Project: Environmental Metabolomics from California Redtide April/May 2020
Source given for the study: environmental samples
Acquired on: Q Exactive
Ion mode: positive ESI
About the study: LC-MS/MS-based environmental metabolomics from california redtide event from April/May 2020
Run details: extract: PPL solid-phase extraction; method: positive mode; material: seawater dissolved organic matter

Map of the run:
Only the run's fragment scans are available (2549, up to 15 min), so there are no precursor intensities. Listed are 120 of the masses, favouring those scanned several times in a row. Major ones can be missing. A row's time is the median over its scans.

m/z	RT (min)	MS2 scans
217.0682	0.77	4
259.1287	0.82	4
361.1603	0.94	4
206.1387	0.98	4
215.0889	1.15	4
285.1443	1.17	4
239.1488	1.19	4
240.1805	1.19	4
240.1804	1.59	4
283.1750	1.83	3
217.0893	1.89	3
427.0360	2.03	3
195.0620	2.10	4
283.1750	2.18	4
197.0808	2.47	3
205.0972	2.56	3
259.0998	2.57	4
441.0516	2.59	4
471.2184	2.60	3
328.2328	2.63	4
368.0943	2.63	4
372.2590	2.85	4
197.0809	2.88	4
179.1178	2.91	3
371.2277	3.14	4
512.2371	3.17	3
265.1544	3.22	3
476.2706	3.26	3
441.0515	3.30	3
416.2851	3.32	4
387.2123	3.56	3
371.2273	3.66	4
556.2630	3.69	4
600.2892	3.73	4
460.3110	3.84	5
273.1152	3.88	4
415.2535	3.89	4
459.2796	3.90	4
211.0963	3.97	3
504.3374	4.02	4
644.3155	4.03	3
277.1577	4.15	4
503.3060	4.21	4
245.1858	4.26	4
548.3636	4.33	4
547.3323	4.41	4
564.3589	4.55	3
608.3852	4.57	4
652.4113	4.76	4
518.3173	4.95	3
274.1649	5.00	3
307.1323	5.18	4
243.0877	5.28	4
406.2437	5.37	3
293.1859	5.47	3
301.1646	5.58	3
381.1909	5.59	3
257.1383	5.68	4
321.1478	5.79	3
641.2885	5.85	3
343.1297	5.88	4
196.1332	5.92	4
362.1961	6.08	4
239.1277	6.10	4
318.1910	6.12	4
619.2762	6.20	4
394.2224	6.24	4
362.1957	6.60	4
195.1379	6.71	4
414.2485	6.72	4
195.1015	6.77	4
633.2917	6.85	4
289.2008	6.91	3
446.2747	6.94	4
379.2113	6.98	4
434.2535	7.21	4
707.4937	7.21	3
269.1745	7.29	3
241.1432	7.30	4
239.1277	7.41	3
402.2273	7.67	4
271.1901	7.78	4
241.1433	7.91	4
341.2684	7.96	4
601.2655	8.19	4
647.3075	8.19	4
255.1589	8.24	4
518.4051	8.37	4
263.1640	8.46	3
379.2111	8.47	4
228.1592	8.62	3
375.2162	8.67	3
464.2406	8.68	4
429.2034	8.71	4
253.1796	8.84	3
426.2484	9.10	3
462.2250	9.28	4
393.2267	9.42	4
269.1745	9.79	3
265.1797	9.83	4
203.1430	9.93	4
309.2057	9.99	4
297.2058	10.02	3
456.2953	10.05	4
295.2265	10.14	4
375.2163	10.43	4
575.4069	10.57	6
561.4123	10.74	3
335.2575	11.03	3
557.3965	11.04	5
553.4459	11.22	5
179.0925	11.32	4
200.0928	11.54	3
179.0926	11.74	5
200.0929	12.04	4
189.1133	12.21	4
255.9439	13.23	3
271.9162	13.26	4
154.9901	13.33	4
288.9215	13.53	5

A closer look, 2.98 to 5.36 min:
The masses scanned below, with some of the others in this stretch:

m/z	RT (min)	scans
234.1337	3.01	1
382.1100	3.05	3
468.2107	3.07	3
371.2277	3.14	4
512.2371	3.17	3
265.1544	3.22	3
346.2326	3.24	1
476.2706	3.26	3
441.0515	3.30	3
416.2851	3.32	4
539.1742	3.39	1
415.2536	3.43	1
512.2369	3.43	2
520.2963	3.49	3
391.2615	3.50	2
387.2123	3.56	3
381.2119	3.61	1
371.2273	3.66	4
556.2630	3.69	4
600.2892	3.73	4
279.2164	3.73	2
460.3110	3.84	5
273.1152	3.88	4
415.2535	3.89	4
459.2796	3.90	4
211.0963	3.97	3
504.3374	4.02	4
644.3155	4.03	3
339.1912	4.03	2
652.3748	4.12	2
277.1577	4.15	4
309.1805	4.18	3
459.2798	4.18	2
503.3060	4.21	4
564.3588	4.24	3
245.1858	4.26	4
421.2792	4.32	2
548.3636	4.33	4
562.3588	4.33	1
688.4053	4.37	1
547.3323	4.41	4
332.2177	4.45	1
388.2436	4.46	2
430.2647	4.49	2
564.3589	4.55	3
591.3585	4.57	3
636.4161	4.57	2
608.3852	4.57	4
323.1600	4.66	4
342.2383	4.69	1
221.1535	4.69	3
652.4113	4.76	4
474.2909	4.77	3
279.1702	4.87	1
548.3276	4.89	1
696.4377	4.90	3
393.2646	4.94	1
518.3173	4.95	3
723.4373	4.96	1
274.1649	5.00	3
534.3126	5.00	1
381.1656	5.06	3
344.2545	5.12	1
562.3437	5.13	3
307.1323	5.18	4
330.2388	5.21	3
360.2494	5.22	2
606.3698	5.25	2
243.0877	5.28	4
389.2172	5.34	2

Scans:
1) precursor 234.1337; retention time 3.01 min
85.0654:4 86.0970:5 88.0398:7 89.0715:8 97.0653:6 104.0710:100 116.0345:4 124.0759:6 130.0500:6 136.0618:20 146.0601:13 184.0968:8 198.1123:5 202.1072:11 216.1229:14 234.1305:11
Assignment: [M+H]+ of C10H19NO5; best candidate, uncertain: Methyl pantothenate, COC(=O)CCNC(=O)C(O)C(C)(C)CO. (p = 0.61).
Chance of each structure for C10H19NO5 [M+H]+:
0.61 Methyl pantothenate, COC(=O)CCNC(=O)C(O)C(C)(C)CO
0.39 not listed
Assigned peaks:
m/z 85.0654 C5H9O+
m/z 86.0970 C5H12N+
m/z 88.0398 C3H6NO2+
m/z 97.0653 C6H9O+
m/z 104.0710 C4H10NO2+
m/z 116.0345 C4H6NO3+
m/z 124.0759 C7H10NO+
m/z 130.0500 C5H8NO3+
m/z 146.0601 C9H8NO+
m/z 184.0968 C9H14NO3+
m/z 198.1123 C10H16NO3+ loss of 2 H2O
m/z 202.1072 C9H16NO4+ loss of CH4O
m/z 216.1229 C10H18NO4+ loss of H2O

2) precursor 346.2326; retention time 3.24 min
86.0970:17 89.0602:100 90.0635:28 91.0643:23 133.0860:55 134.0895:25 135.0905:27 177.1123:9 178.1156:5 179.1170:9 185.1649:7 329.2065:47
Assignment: Best ion formula, uncertain: C16H32N3O5+. This scan alone may not settle the call. (p = 0.68).
Assigned peaks:
m/z 86.0970 C5H12N+
m/z 89.0602 C4H9O2+
m/z 177.1123 C8H17O4+
m/z 185.1649 C10H21N2O+
m/z 329.2065 C16H29N2O5+ loss of NH3

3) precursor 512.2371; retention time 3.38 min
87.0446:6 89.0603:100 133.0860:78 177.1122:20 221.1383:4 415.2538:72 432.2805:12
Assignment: [M+NH4]+ of C18H38O13S, probably O=S(=O)(O)OCCOCCOCCOCCOCCOCCOCCOCCOCCO. (p = 0.72).
Chance of each structure for C18H38O13S [M+NH4]+:
0.72 O=S(=O)(O)OCCOCCOCCOCCOCCOCCOCCOCCOCCO
0.28 not listed
Assigned peaks:
m/z 87.0446 C4H7O2+
m/z 89.0603 C4H9O2+
m/z 177.1122 C8H17O4+
m/z 221.1383 C10H21O5+
m/z 415.2538 C18H39O10+ loss of H3NO3S

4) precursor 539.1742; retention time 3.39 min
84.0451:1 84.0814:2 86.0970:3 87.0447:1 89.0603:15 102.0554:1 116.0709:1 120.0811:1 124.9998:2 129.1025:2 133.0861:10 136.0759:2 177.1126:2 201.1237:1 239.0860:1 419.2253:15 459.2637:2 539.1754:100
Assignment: Elutes with scan 3, and the two masses fit one molecule, C18H38O13S, as [M+NH4]+ there and [M+2Na-H]+ here. Going by this scan only: By mass alone: 136.0759 C8H10NO+, 129.1025 C6H13N2O+, 120.0811 C8H10N+, 116.0709 C5H10NO2+, 102.0554 C4H8NO2+, 89.0603 C4H9O2+. Possible markers: 89.0603 (polyethylene glycol unit).

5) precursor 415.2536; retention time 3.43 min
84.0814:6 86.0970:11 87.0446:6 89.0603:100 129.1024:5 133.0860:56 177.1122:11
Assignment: By mass alone: 129.1024 C6H13N2O+, 89.0603 C4H9O2+, 87.0446 C4H7O2+, 86.0970 C5H12N+. Possible markers: 89.0603 (polyethylene glycol unit).

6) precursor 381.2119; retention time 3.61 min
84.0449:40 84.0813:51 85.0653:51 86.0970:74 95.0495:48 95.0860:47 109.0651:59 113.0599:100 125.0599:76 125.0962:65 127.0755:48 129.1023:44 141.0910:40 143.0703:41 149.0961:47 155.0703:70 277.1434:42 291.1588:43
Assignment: By mass alone: 155.0703 C8H11O3+, 149.0961 C10H13O+, 143.0703 C7H11O3+, 141.0910 C8H13O2+, 129.1023 C6H13N2O+, 127.0755 C7H11O2+, 125.0962 C8H13O+, 125.0599 C7H9O2+, 113.0599 C6H9O2+, 109.0651 C7H9O+, 95.0860 C7H11+, 95.0495 C6H7O+, 86.0970 C5H12N+, 85.0653 C5H9O+, 84.0813 C5H10N+, 84.0449 C4H6NO+. Possible markers: 86.0970 (leucine or isoleucine immonium), 84.0813 (lysine or pipecolate immonium), 84.0449 (glutamate or glutamine fragment).

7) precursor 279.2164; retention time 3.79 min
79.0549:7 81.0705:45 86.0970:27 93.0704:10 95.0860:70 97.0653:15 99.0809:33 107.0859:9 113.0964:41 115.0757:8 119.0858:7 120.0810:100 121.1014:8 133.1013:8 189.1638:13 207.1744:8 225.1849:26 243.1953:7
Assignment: Mass differences fit 3 H2O to 225.1849. By mass alone: 120.0810 C8H10N+, 107.0859 C8H11+, 95.0860 C7H11+, 93.0704 C7H9+, 86.0970 C5H12N+. Possible markers: 120.0810 (phenylalanine immonium), 86.0970 (leucine or isoleucine immonium).

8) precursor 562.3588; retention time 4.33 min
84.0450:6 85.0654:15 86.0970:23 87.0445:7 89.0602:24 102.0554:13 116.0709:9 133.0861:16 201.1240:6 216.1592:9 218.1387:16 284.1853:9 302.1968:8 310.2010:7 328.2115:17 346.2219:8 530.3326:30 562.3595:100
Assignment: By mass alone: 116.0709 C5H10NO2+, 102.0554 C4H8NO2+, 89.0602 C4H9O2+, 87.0445 C4H7O2+, 86.0970 C5H12N+, 85.0654 C5H9O+. Possible markers: 89.0602 (polyethylene glycol unit), 86.0970 (leucine or isoleucine immonium). Ranked ion formulas (unconfirmed): C28H52NO10+, score 0.45.

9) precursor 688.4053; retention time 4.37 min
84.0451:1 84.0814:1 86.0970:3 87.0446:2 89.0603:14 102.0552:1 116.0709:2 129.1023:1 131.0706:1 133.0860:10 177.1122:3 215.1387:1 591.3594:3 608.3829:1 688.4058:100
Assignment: By mass alone: 129.1023 C6H13N2O+, 116.0709 C5H10NO2+, 89.0603 C4H9O2+, 87.0446 C4H7O2+, 86.0970 C5H12N+. Possible markers: 89.0603 (polyethylene glycol unit), 86.0970 (leucine or isoleucine immonium).

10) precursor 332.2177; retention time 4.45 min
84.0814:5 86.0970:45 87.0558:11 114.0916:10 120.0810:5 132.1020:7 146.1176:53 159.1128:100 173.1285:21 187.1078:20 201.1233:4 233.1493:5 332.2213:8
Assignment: Ion C15H30N3O5+, likely [M+H]+ of C15H29N3O5; structure open. (p = 0.99).
Assigned peaks:
m/z 84.0814 C5H10N+
m/z 86.0970 C5H12N+
m/z 87.0558 C3H7N2O+
m/z 114.0916 C6H12NO+
m/z 120.0810 C8H10N+
m/z 132.1020 C6H14NO2+
m/z 146.1176 C7H16NO2+
m/z 159.1128 C7H15N2O2+
m/z 173.1285 C8H17N2O2+
m/z 187.1078 C8H15N2O3+
m/z 201.1233 C9H17N2O3+
m/z 233.1493 C10H21N2O4+ loss of C5H9NO
m/z 332.2213 C15H30N3O5+ precursor

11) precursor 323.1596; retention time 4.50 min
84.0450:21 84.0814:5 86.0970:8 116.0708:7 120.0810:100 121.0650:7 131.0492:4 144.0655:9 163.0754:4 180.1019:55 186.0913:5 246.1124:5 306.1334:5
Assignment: Ion C16H23N2O5+, likely [M+H]+ of C16H22N2O5; structure open. (p = 0.99). Class: Carboxylic acids and derivatives.
Chance of each structure for C16H22N2O5 [M+H]+:
0.19 COC(=O)C(N)CCC(=O)NC(Cc1ccccc1)C(=O)OC (in silico)
0.81 not listed
Assigned peaks:
m/z 84.0450 C4H6NO+
m/z 84.0814 C5H10N+
m/z 86.0970 C5H12N+
m/z 116.0708 C5H10NO2+
m/z 120.0810 C8H10N+
m/z 121.0650 C8H9O+
m/z 131.0492 C9H7O+
m/z 144.0655 C6H10NO3+
m/z 163.0754 C10H11O2+
m/z 180.1019 C10H14NO2+
m/z 186.0913 C12H12NO+
m/z 246.1124 C14H16NO3+ loss of C2H7NO2
m/z 306.1334 C16H20NO5+ loss of NH3

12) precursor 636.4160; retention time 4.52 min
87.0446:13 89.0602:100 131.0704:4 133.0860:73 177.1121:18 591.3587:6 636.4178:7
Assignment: Ion C28H62NO14+, likely [M+NH4]+ of C28H58O14; structure open. (p = 0.94).
Chance of each structure for C28H58O14 [M+NH4]+:
0.19 CCOCCOCCOCCOCCOCCOCCOCCOCCOCCOCCOCCOCCOCCO
0.13 OCCOCCOCCOCCOCCOCCOCCCCOCCOCCOCCOCCOCCOCCO (in silico)
0.68 not listed
Assigned peaks:
m/z 87.0446 C4H7O2+
m/z 89.0602 C4H9O2+
m/z 131.0704 C6H11O3+
m/z 177.1121 C8H17O4+
m/z 591.3587 C26H55O14+ loss of C2H7N
m/z 636.4178 C28H62NO14+ precursor

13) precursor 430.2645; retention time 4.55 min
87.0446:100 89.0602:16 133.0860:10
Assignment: Ion C18H40NO10+, likely [M+NH4]+ of C18H36O10; structure open. (p = 1.00).
Chance of each structure for C18H36O10 [M+NH4]+:
0.19 CC(=O)OCCOCCOCCOCCOCCOCCOCCOCCO (in silico)
0.04 OCCOCCOCCOC=COCCOCCOCCOCCOCCO
0.77 not listed
Assigned peaks:
m/z 87.0446 C4H7O2+
m/z 89.0602 C4H9O2+

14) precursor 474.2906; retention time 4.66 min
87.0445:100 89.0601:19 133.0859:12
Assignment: Ion C20H44NO11+, likely [M+NH4]+ of C20H40O11; structure open. (p = 1.00). Class: Organooxygen compounds.
Chance of each structure for C20H40O11 [M+NH4]+:
0.23 CC(=O)OCCOCCOCCOCCOCCOCCOCCOCCOCCO (in silico)
0.77 not listed
Assigned peaks:
m/z 87.0445 C4H7O2+
m/z 89.0601 C4H9O2+

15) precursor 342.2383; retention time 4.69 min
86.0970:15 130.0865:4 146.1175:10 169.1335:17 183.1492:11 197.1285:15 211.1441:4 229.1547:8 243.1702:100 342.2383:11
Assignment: Ion C17H32N3O4+, likely [M+H]+ of C17H31N3O4; structure open. (p = 0.99).
Assigned peaks:
m/z 86.0970 C5H12N+
m/z 130.0865 C6H12NO2+
m/z 146.1175 C7H16NO2+
m/z 169.1335 C9H17N2O+
m/z 183.1492 C10H19N2O+
m/z 197.1285 C10H17N2O2+
m/z 211.1441 C11H19N2O2+
m/z 229.1547 C11H21N2O3+
m/z 243.1702 C12H23N2O3+ loss of C5H9NO
m/z 342.2383 C17H32N3O4+ precursor

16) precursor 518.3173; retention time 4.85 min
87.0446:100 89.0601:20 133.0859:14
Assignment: Ion C22H48NO12+, likely [M+NH4]+ of C22H44O12; structure open. (p = 1.00). Class: Carboxylic acids and derivatives.
Chance of each structure for C22H44O12 [M+NH4]+:
0.21 CC(=O)OCCOCCOCCOCCOCCOCCOCCOCCOCCOCCO (in silico)
0.03 COC(=O)CCOCCOCCOCCOCCOCCOCCOCCOCCOCCO
0.76 not listed
Assigned peaks:
m/z 87.0446 C4H7O2+
m/z 89.0601 C4H9O2+

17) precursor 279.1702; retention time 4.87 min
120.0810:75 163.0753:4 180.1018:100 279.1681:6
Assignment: Ion C15H23N2O3+, likely [M+H]+ of C15H22N2O3; structure open. (p = 0.97). Class: Carboxylic acids and derivatives.
Chance of each structure for C15H22N2O3 [M+H]+:
0.19 COC(=O)C(Cc1ccccc1)NC(=O)C(N)C(C)C
0.81 not listed
Assigned peaks:
m/z 120.0810 C8H10N+
m/z 163.0753 C10H11O2+
m/z 180.1018 C10H14NO2+ loss of C5H9NO
m/z 279.1681 C15H23N2O3+ precursor

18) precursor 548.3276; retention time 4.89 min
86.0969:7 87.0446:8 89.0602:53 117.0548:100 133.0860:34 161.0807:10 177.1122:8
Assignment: Composition C23H50NO13+; not identified further. (p = 1.00). Class: Carboxylic acids and derivatives.
Assigned peaks:
m/z 87.0446 C4H7O2+
m/z 89.0602 C4H9O2+
m/z 117.0548 C5H9O3+
m/z 161.0807 C7H13O4+
m/z 177.1122 C8H17O4+

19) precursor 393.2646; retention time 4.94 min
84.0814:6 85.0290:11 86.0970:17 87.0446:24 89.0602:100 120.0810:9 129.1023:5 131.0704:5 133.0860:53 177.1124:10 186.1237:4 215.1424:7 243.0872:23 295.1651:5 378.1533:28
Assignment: By mass alone: 131.0704 C6H11O3+, 120.0810 C8H10N+, 89.0602 C4H9O2+, 87.0446 C4H7O2+, 86.0970 C5H12N+, 85.0290 C4H5O2+, 84.0814 C5H10N+. Possible markers: 89.0602 (polyethylene glycol unit), 86.0970 (leucine or isoleucine immonium).

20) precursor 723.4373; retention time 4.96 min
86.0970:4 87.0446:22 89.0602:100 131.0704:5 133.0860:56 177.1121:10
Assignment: [M+H]+ of C32H66O17: HO-PEG16-OH, OCCOCCOCCOCCOCCOCCOCCOCCOCCOCCOCCOCCOCCOCCOCCOCCO. (p = 0.95).
Chance of each structure for C32H66O17 [M+H]+:
0.95 HO-PEG16-OH, OCCOCCOCCOCCOCCOCCOCCOCCOCCOCCOCCOCCOCCOCCOCCOCCO
0.05 not listed
Assigned peaks:
m/z 87.0446 C4H7O2+
m/z 89.0602 C4H9O2+
m/z 131.0704 C6H11O3+
m/z 177.1121 C8H17O4+

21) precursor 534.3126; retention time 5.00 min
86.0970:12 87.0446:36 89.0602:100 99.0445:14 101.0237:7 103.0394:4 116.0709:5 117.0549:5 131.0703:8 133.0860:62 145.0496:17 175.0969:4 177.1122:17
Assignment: Composition C23H44N5O9+; not identified further. This ion alone may not settle the call. (p = 0.91).
Assigned peaks:
m/z 86.0970 C5H12N+
m/z 87.0446 C4H7O2+
m/z 89.0602 C4H9O2+
m/z 99.0445 C5H7O2+
m/z 101.0237 C4H5O3+
m/z 103.0394 C4H7O3+
m/z 116.0709 C5H10NO2+
m/z 117.0549 C5H9O3+
m/z 131.0703 C6H11O3+
m/z 145.0496 C6H9O4+
m/z 175.0969 C8H15O4+
m/z 177.1122 C8H17O4+

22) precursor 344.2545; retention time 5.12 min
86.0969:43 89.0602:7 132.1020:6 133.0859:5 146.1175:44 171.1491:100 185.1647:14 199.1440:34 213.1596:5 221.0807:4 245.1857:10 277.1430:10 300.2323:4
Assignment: Ion C17H34N3O4+, likely [M+H]+ of C17H33N3O4; structure open. (p = 0.97).
Assigned peaks:
m/z 86.0969 C5H12N+
m/z 132.1020 C6H14NO2+
m/z 146.1175 C7H16NO2+
m/z 171.1491 C9H19N2O+
m/z 185.1647 C10H21N2O+
m/z 199.1440 C10H19N2O2+
m/z 213.1596 C11H21N2O2+
m/z 245.1857 C12H25N2O3+ loss of C5H9NO

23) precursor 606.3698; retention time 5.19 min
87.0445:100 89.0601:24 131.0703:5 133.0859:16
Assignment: Ion C26H56NO14+, likely [M+NH4]+ of C26H52O14; structure open. (p = 1.00).
Chance of each structure for C26H52O14 [M+NH4]+:
0.23 CC(=O)OCCOCCOCCOCCOCCOCCOCCOCCOCCOCCOCCOCCO (in silico)
0.77 not listed
Assigned peaks:
m/z 87.0445 C4H7O2+
m/z 89.0601 C4H9O2+
m/z 131.0703 C6H11O3+

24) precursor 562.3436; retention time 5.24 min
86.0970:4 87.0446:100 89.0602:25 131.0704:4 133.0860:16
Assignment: Ion C24H52NO13+, likely [M+NH4]+ of C24H48O13; structure open. (p = 0.99).
Chance of each structure for C24H48O13 [M+NH4]+:
0.22 CC(=O)OCCOCCOCCOCCOCCOCCOCCOCCOCCOCCOCCO (in silico)
0.78 not listed
Assigned peaks:
m/z 87.0446 C4H7O2+
m/z 89.0602 C4H9O2+
m/z 131.0704 C6H11O3+

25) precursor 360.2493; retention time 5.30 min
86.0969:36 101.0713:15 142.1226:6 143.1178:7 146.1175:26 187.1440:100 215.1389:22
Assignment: Ion C17H34N3O5+, likely [M+H]+ of C17H33N3O5; structure open. (p = 0.98). Class: Polypeptides.
Assigned peaks:
m/z 86.0969 C5H12N+
m/z 101.0713 C4H9N2O+
m/z 142.1226 C8H16NO+
m/z 143.1178 C7H15N2O+
m/z 146.1175 C7H16NO2+
m/z 187.1440 C9H19N2O2+
m/z 215.1389 C10H19N2O3+

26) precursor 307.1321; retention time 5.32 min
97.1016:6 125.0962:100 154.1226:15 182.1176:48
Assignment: Ion C12H23N2O5S+, likely [M+H]+ of C12H22N2O5S; structure open. (p = 0.98). Class: Carboxylic acids and derivatives.
Chance of each structure for C12H22N2O5S [M+H]+:
0.18 CCCCCC=CC(=O)NCC(=O)NCCS(=O)(=O)O (in silico)
0.82 not listed
Assigned peaks:
m/z 97.1016 C7H13+
m/z 125.0962 C8H13O+
m/z 154.1226 C9H16NO+
m/z 182.1176 C10H16NO2+

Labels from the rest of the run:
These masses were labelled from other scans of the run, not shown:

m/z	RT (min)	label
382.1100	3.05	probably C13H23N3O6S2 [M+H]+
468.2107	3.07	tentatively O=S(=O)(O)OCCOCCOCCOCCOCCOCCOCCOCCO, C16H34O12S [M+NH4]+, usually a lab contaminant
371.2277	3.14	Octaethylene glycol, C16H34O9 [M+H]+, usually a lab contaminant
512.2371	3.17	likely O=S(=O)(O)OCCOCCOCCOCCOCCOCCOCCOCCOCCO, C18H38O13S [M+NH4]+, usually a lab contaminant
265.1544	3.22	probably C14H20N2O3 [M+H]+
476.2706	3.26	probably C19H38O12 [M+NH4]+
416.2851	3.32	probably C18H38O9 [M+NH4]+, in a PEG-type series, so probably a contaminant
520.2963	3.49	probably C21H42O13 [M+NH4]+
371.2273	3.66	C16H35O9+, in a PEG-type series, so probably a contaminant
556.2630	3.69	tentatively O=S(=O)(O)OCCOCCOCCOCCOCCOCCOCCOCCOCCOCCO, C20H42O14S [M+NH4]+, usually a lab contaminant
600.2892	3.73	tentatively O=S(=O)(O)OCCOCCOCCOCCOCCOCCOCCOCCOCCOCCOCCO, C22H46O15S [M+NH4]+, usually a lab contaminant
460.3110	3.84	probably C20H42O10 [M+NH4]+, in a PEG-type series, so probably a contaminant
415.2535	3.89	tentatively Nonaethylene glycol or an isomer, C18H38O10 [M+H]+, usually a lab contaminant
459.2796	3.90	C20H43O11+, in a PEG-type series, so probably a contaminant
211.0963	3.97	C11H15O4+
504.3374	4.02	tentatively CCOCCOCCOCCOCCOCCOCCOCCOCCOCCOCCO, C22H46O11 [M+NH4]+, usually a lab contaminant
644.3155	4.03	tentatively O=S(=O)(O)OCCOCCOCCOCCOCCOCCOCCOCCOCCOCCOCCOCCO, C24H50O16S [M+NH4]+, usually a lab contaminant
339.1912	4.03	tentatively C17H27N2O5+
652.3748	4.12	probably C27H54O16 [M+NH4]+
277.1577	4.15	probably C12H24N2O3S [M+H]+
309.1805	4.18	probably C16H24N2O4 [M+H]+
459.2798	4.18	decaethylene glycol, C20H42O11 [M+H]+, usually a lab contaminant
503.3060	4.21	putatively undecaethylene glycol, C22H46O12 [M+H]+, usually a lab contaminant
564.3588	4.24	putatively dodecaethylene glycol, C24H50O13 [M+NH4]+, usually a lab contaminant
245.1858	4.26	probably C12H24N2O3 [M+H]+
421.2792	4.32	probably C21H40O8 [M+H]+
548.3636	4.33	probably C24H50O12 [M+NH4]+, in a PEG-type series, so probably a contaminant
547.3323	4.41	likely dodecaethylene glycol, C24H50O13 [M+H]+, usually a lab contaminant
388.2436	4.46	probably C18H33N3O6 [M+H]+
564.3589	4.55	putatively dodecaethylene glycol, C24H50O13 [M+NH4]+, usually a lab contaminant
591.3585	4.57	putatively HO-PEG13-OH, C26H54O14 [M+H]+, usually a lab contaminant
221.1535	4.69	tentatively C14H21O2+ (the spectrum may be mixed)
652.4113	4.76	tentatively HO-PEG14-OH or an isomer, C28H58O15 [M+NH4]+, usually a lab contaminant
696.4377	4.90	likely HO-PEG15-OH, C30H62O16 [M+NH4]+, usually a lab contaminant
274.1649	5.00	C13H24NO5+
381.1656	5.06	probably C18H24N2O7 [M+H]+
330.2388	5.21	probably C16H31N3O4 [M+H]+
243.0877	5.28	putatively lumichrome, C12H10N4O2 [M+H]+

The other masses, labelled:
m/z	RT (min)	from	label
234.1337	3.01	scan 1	tentatively Methyl pantothenate, C10H19NO5 [M+H]+
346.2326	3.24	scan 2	tentatively C16H32N3O5+
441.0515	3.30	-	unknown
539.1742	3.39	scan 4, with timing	probably [M+2Na-H]+ of the molecule that gives 512.2369 (likely O=S(=O)(O)OCCOCCOCCOCCOCCOCCOCCOCCOCCO), usually a lab contaminant
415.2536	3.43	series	likely a PEG-type polymer or detergent, one of a series 44.026 Da apart in neutral mass
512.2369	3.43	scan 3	likely O=S(=O)(O)OCCOCCOCCOCCOCCOCCOCCOCCOCCO, C18H38O13S [M+NH4]+, usually a lab contaminant
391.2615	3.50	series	likely a PEG-type polymer or detergent, one of a series 44.026 Da apart in neutral mass
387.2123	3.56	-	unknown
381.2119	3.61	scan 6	unknown
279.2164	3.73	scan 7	unknown
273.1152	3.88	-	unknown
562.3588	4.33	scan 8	unknown
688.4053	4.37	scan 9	unknown
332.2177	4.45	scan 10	probably C15H29N3O5 [M+H]+
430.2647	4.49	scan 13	probably C18H36O10 [M+NH4]+, in a PEG-type series, so probably a contaminant
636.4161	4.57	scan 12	probably C28H58O14 [M+NH4]+, in a PEG-type series, so probably a contaminant
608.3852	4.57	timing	probably [M+NH4]+ of the molecule that gives 591.3585 (putatively HO-PEG13-OH), usually a lab contaminant
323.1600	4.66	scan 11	probably C16H22N2O5 [M+H]+
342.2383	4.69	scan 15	probably C17H31N3O4 [M+H]+
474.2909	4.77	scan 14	probably C20H40O11 [M+NH4]+, in a PEG-type series, so probably a contaminant
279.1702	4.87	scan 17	probably C15H22N2O3 [M+H]+
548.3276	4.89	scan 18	C23H50NO13+, in a PEG-type series, so probably a contaminant
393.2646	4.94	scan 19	unknown
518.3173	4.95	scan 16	probably C22H44O12 [M+NH4]+, in a PEG-type series, so probably a contaminant
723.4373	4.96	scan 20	HO-PEG16-OH, C32H66O17 [M+H]+, usually a lab contaminant
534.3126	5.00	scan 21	probably C23H44N5O9+
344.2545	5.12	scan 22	probably C17H33N3O4 [M+H]+
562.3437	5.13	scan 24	probably C24H48O13 [M+NH4]+, in a PEG-type series, so probably a contaminant
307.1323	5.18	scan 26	probably C12H22N2O5S [M+H]+
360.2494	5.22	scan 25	probably C17H33N3O5 [M+H]+
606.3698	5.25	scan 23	probably C26H52O14 [M+NH4]+, in a PEG-type series, so probably a contaminant
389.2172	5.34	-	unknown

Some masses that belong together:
- At 3.43 min, 2 masses probably come from one molecule, likely O=S(=O)(O)OCCOCCOCCOCCOCCOCCOCCOCCOCCO (C18H38O13S), usually a lab contaminant: 512.2369 [M+NH4]+ and 539.1742 [M+2Na-H]+.
- At 4.57 min, 2 masses probably come from one molecule, putatively HO-PEG13-OH (C26H54O14), usually a lab contaminant: 591.3585 [M+H]+ and 608.3852 [M+NH4]+.